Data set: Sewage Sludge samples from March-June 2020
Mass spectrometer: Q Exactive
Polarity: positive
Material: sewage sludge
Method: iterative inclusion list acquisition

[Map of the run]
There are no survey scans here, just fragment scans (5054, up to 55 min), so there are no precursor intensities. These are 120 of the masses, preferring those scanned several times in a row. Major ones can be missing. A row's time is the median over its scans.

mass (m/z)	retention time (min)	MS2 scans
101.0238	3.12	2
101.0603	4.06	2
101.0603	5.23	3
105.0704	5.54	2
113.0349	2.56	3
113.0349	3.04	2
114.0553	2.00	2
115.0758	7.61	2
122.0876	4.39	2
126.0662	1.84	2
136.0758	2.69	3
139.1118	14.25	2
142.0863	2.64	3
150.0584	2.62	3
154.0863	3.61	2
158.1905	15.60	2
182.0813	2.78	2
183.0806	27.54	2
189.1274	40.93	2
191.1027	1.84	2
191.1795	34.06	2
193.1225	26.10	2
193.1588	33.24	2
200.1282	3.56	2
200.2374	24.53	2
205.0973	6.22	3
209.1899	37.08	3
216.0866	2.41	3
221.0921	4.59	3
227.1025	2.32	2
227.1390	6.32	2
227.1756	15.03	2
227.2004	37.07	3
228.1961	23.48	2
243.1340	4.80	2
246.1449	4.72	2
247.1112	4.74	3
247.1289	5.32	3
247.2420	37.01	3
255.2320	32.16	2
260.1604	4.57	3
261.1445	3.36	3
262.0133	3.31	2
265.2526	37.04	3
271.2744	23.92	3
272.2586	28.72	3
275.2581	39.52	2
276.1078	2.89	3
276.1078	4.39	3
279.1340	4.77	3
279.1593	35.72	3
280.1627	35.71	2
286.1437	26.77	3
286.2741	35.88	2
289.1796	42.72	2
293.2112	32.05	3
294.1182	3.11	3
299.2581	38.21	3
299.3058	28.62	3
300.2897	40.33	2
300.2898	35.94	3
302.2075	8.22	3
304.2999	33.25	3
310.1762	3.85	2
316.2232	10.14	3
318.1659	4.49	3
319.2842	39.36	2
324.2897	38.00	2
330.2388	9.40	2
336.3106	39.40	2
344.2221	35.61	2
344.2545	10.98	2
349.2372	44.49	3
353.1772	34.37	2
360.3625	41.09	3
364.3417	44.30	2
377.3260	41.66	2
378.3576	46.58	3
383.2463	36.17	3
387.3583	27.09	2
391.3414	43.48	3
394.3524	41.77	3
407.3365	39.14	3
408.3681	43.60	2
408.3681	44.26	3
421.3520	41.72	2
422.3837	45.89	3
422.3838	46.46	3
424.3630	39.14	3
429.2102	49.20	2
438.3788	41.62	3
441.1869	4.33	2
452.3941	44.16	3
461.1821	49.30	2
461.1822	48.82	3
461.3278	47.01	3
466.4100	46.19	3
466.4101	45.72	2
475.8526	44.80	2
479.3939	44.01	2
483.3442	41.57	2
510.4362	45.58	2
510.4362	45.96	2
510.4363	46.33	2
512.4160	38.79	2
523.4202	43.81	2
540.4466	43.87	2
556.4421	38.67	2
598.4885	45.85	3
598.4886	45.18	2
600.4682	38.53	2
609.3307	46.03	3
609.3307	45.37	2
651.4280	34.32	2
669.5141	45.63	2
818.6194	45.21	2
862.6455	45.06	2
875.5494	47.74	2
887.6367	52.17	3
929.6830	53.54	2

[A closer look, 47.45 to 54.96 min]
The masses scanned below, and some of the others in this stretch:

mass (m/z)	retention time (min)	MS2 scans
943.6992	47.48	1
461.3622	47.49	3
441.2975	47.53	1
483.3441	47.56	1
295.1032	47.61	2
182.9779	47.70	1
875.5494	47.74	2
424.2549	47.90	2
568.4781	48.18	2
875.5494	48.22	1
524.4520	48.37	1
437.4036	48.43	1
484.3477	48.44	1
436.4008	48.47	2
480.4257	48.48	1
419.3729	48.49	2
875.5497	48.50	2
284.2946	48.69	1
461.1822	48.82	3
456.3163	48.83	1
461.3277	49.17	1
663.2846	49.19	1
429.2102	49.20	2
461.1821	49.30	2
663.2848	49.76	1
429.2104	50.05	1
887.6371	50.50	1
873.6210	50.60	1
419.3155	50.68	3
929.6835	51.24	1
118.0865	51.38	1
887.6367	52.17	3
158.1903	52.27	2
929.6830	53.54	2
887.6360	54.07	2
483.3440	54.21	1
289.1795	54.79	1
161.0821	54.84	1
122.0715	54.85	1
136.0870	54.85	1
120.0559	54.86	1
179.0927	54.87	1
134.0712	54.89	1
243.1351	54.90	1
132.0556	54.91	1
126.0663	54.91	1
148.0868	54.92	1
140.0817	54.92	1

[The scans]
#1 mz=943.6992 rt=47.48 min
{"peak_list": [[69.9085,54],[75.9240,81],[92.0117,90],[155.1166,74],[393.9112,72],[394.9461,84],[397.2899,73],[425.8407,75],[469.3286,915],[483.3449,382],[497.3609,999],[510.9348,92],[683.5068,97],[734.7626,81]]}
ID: Best ion formula, uncertain: C58H96NaO8+.

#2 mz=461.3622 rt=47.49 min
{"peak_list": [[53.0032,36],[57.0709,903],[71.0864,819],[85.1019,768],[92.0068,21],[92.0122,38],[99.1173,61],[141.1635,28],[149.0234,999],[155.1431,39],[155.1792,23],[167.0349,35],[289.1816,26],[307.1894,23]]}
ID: Tentatively CC(C)CCCCCCCCOC(=O)c1ccccc1C(=O)OCCCCCCCC(C)C or a related isomer (C29H48O4, [M+H]+). Estimated probability 0.51. Class: Benzene and substituted derivatives.
Chance of each structure for C29H48O4 [M+H]+: CC(C)CCCCCCCCOC(=O)c1ccccc1C(=O)OCCCCCCCC(C)C: 16% | 1-O-decyl 2-O-undecyl benzene-1,2-dicarboxylate, CCCCCCCCCCCOC(=O)c1ccccc1C(=O)OCCCCCCCCCC: 8% | CC(C)CCCCCCCCCCOC(=O)c1ccccc1C(=O)OCCCCCC(C)C: 5% | 1-O-decyl 2-O-(9-methyldecyl) benzene-1,2-dicarboxylate, CCCCCCCCCCOC(=O)c1ccccc1C(=O)OCCCCCCCCC(C)C: 4% | 2-O-(8-methylnonyl) 1-O-undecyl benzene-1,2-dicarboxylate, CCCCCCCCCCCOC(=O)c1ccccc1C(=O)OCCCCCCCC(C)C: 3% | none of these: 64%
Fragment ions: 149.0234 C8H5O3+ | 99.1173 C7H15+ | 85.1019 C6H13+ | 71.0864 C5H11+ | 57.0709 C4H9+

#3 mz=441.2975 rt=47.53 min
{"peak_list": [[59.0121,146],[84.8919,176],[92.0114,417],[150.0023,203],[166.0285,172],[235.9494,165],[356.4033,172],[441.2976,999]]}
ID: The ion is C26H42NaO4+. Another ion of the same compound would help confirm this.

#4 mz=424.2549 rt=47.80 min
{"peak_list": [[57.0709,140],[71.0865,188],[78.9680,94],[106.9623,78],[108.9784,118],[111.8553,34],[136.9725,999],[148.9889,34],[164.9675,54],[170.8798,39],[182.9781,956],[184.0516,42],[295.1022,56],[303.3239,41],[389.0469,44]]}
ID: Likely formula C20H38O4S2 ([M+NH4]+, ion C20H42NO4S2+). Estimated probability 0.93.
Chance of each structure for C20H38O4S2 [M+NH4]+: CCCCC(CC)COC(=O)CSSCC(=O)OCC(CC)CCCC: 21% | CC(C)CCCCCOC(=O)CSSCC(=O)OCCCCCC(C)C: 7% | octyl 2-[(2-octoxy-2-oxoethyl)disulfanyl]acetate, CCCCCCCCOC(=O)CSSCC(=O)OCCCCCCCC: 4% | CCCCCC(CC)OC(=O)CSSCC(=O)OC(CC)CCCCC: 4% | none of these: 64%
Fragment ions: 182.9781 C4H7O4S2+ | 164.9675 C4H5O3S2+ | 136.9725 C3H5O2S2+ | 108.9784 C2H5OS2+ | 106.9623 C2H3OS2+ | 78.9680 CH3S2+ | 71.0865 C5H11+ | 57.0709 C4H9+

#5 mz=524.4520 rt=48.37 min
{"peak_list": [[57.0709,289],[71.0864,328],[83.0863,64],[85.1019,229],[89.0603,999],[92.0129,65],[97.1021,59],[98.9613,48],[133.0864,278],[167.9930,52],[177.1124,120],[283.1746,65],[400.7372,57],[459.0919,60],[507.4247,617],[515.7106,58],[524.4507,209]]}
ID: Likely formula C28H58O7 ([M+NH4]+, ion C28H62NO7+). Estimated probability 0.97.
Fragment ions: 524.4507 precursor | 97.1021 C7H13+ | 85.1019 C6H13+ | 83.0863 C6H11+ | 71.0864 C5H11+ | 57.0709 C4H9+

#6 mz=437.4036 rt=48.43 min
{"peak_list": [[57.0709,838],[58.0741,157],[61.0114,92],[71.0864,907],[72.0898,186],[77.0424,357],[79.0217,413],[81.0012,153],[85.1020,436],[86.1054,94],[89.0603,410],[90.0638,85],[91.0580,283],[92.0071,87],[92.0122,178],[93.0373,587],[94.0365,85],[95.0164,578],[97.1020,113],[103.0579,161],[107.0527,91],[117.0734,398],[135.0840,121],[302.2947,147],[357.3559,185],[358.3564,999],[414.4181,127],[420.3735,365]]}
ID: Low-mass fragments fit 97.1020 C7H13+, 89.0603 C4H9O2+, 85.1020 C6H13+, 71.0864 C5H11+. Possible markers: 89.0603 (polyethylene glycol unit). Formula: undetermined. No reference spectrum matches.

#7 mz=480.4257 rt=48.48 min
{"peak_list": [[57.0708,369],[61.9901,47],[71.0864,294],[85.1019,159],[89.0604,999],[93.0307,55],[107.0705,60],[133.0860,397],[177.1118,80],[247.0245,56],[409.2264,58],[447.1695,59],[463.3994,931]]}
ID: Likely formula C26H54O6 ([M+NH4]+, ion C26H58NO6+). Estimated probability 0.94. Class: Organooxygen compounds.
Fragment ions: 107.0705 C4H11O3+ | 85.1019 C6H13+ | 71.0864 C5H11+ | 57.0708 C4H9+

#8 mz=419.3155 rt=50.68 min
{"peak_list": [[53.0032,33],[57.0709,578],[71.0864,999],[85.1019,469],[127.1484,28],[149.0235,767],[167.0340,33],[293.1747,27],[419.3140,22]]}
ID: Putatively Diisononyl phthalate (C26H42O4, [M+H]+): CC(C)CCCCCCOC(=O)c1ccccc1C(=O)OCCCCCCC(C)C No standard was run, so an isomer is possible. Belongs to Benzenoids / Benzene and substituted derivatives.
Fragment ions: 419.3140 precursor | 149.0235 C8H5O3+ | 85.1019 C6H13+ | 71.0864 C5H11+ | 57.0709 C4H9+

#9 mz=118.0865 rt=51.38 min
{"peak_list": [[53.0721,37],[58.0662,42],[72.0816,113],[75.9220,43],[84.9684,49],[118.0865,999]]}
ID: The ion is C5H12NO2+. Estimated probability 0.94. Class: Carboxylic acids and derivatives.
Fragment ions: 118.0865 precursor | 72.0816 C4H10N+ loss of CH2O2 | 58.0662 C3H8N+ loss of C2H4O2

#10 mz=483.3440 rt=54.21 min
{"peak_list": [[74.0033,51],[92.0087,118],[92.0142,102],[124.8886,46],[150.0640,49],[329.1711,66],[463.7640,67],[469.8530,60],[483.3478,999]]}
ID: The ion is C29H48NaO4+. Another ion of the same compound would help confirm this.

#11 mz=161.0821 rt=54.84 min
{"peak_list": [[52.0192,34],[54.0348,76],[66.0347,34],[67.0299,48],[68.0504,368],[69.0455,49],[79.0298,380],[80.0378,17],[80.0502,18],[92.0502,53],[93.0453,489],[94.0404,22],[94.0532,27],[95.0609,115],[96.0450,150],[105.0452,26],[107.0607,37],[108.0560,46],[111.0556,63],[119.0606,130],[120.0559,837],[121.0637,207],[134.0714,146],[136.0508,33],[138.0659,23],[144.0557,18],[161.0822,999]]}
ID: The ion is C8H9N4+. Estimated probability 1.00.
Fragment ions: 161.0822 precursor | 134.0714 C7H8N3+ loss of HCN | 121.0637 C6H7N3+• | 120.0559 C6H6N3+ loss of C2H3N | 119.0606 C7H7N2+ loss of CH2N2 | 108.0560 C5H6N3+ loss of C3H3N | 107.0607 C6H7N2+ loss of C2H2N2 | 95.0609 C5H7N2+ loss of C3H2N2 | 93.0453 C5H5N2+ loss of C3H4N2 | 92.0502 C6H6N+ loss of C2H3N3 | 79.0298 C4H3N2+ loss of C4H6N2 | 69.0455 C3H5N2+ loss of C5H4N2 | 68.0504 C4H6N+ loss of C4H3N3 | 67.0299 C3H3N2+ loss of C5H6N2 | 66.0347 C4H4N+ loss of C4H5N3 | 54.0348 C3H4N+ | 52.0192 C3H2N+

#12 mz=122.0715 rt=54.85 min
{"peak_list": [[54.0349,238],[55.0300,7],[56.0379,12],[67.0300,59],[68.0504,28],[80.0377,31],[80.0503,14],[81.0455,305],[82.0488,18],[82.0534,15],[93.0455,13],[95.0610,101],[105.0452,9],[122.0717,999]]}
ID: The ion is C6H8N3+. Estimated probability 1.00.
Fragment ions: 122.0717 precursor | 95.0610 C5H7N2+ loss of HCN | 93.0455 C5H5N2+ loss of CH3N | 81.0455 C4H5N2+ loss of C2H3N | 80.0503 C5H6N+ loss of CH2N2 | 80.0377 C4H4N2+• | 68.0504 C4H6N+ loss of C2H2N2 | 67.0300 C3H3N2+ loss of C3H5N | 54.0349 C3H4N+ loss of C3H4N2

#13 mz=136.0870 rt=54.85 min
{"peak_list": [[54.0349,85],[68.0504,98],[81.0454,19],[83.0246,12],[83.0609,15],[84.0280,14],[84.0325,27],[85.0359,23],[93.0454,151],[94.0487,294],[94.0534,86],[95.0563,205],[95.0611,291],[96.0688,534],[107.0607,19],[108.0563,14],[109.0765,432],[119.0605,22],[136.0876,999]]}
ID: The ion is C7H10N3+. Estimated probability 1.00.
Fragment ions: 136.0876 precursor | 119.0605 C7H7N2+ loss of NH3 | 109.0765 C6H9N2+ loss of HCN | 95.0611 C5H7N2+ loss of C2H3N | 94.0534 C5H6N2+• | 93.0454 C5H5N2+ loss of C2H5N | 68.0504 C4H6N+ loss of C3H4N2 | 54.0349 C3H4N+ loss of C4H6N2

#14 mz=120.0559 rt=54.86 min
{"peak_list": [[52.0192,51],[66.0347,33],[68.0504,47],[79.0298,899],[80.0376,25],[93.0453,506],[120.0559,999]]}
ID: The ion is C6H6N3+. Estimated probability 1.00.
Fragment ions: 120.0559 precursor | 93.0453 C5H5N2+ loss of HCN | 79.0298 C4H3N2+ loss of C2H3N | 52.0192 C3H2N+ loss of C3H4N2

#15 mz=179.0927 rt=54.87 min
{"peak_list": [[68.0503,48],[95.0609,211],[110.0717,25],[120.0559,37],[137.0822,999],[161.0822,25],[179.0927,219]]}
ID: Likely formula C8H10N4O ([M+H]+, ion C8H11N4O+). Estimated probability 0.91.
Fragment ions: 179.0927 precursor | 137.0822 C6H9N4+ loss of C2H2O | 95.0609 C5H7N2+ loss of C3H4N2O | 68.0503 C4H6N+

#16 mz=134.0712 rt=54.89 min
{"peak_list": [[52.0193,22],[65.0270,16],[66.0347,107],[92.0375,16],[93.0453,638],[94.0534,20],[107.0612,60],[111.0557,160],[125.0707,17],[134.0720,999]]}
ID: The ion is C7H8N3+. Estimated probability 1.00.
Fragment ions: 134.0720 precursor | 107.0612 C6H7N2+ loss of HCN | 93.0453 C5H5N2+ loss of C2H3N | 66.0347 C4H4N+ loss of C3H4N2

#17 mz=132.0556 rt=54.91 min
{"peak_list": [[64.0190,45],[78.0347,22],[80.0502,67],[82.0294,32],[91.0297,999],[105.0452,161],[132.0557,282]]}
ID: The ion is C7H6N3+. Estimated probability 1.00.
Fragment ions: 132.0557 precursor | 105.0452 C6H5N2+ loss of HCN | 91.0297 C5H3N2+ loss of C2H3N | 64.0190 C4H2N+ loss of C3H4N2

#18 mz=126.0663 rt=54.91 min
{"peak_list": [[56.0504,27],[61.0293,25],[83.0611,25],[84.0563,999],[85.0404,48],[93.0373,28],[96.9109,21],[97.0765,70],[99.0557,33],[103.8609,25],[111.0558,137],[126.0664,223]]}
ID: Likely formula C5H7N3O ([M+H]+, ion C5H8N3O+). Estimated probability 0.91.
Fragment ions: 126.0664 precursor | 85.0404 C3H5N2O+ loss of C2H3N | 84.0563 C3H6N3+ loss of C2H2O

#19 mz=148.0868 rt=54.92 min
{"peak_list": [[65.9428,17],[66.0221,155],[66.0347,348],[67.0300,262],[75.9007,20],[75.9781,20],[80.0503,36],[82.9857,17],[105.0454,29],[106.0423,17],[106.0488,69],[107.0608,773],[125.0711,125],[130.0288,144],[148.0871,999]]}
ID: The ion is C8H10N3+. Estimated probability 0.96.
Fragment ions: 148.0871 precursor | 107.0608 C6H7N2+ loss of C2H3N | 80.0503 C5H6N+ loss of C3H4N2 | 67.0300 C3H3N2+ loss of C5H7N | 66.0347 C4H4N+ loss of C4H6N2 | 66.0221 C3H2N2+•

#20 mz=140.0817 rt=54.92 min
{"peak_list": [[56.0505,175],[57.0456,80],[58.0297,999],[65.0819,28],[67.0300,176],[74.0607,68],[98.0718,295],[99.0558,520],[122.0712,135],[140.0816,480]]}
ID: The ion is C6H10N3O+. Estimated probability 1.00.
Fragment ions: 140.0816 precursor | 122.0712 C6H8N3+ loss of H2O | 99.0558 C4H7N2O+ loss of C2H3N | 98.0718 C4H8N3+ loss of C2H2O | 74.0607 C3H8NO+ loss of C3H2N2 | 67.0300 C3H3N2+ loss of C3H7NO | 58.0297 C2H4NO+ loss of C4H6N2 | 57.0456 C2H5N2+ loss of C4H5NO | 56.0505 C3H6N+ loss of C3H4N2O

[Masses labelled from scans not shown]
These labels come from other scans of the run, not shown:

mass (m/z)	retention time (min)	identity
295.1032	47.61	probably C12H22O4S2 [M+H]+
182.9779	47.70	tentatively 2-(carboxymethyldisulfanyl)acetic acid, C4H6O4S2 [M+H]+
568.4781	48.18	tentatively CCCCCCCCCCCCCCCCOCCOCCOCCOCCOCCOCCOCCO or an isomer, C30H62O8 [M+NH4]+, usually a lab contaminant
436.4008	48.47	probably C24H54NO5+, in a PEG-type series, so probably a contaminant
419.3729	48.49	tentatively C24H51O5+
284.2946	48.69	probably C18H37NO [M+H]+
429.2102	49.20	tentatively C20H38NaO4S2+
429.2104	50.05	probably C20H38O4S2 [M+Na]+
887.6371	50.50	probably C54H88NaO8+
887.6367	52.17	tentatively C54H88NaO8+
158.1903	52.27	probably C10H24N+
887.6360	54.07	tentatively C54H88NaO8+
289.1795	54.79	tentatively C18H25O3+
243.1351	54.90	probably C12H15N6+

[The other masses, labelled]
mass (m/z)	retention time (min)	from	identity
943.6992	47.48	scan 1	tentatively C58H96NaO8+
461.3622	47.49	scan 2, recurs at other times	tentatively CC(C)CCCCCCCCOC(=O)c1ccccc1C(=O)OCCCCCCCC(C)C or an isomer, C29H48O4 [M+H]+, usually a lab contaminant (perhaps background, or a peak's tail)
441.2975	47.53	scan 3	probably C26H42NaO4+
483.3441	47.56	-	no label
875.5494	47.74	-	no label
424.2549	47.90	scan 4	probably C20H38O4S2 [M+NH4]+
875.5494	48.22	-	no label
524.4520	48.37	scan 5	probably C28H58O7 [M+NH4]+, in a PEG-type series, so probably a contaminant
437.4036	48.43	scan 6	no label
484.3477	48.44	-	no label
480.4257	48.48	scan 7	probably C26H54O6 [M+NH4]+, in a PEG-type series, so probably a contaminant
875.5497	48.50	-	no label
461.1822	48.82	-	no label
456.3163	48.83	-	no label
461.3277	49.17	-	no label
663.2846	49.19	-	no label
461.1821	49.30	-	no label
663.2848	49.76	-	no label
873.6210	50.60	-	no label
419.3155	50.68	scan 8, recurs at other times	putatively Diisononyl phthalate or an isomer, C26H42O4 [M+H]+, usually a lab contaminant (perhaps background, or a peak's tail)
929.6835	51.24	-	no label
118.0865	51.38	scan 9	C5H12NO2+
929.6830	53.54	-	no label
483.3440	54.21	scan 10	probably C29H48NaO4+
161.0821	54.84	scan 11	C8H9N4+
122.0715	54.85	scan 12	C6H8N3+
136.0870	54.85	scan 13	C7H10N3+
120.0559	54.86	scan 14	C6H6N3+
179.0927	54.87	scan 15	probably C8H10N4O [M+H]+
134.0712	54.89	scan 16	C7H8N3+
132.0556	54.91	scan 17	C7H6N3+
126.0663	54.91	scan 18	probably C5H7N3O [M+H]+
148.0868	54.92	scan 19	C8H10N3+
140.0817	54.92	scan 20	C6H10N3O+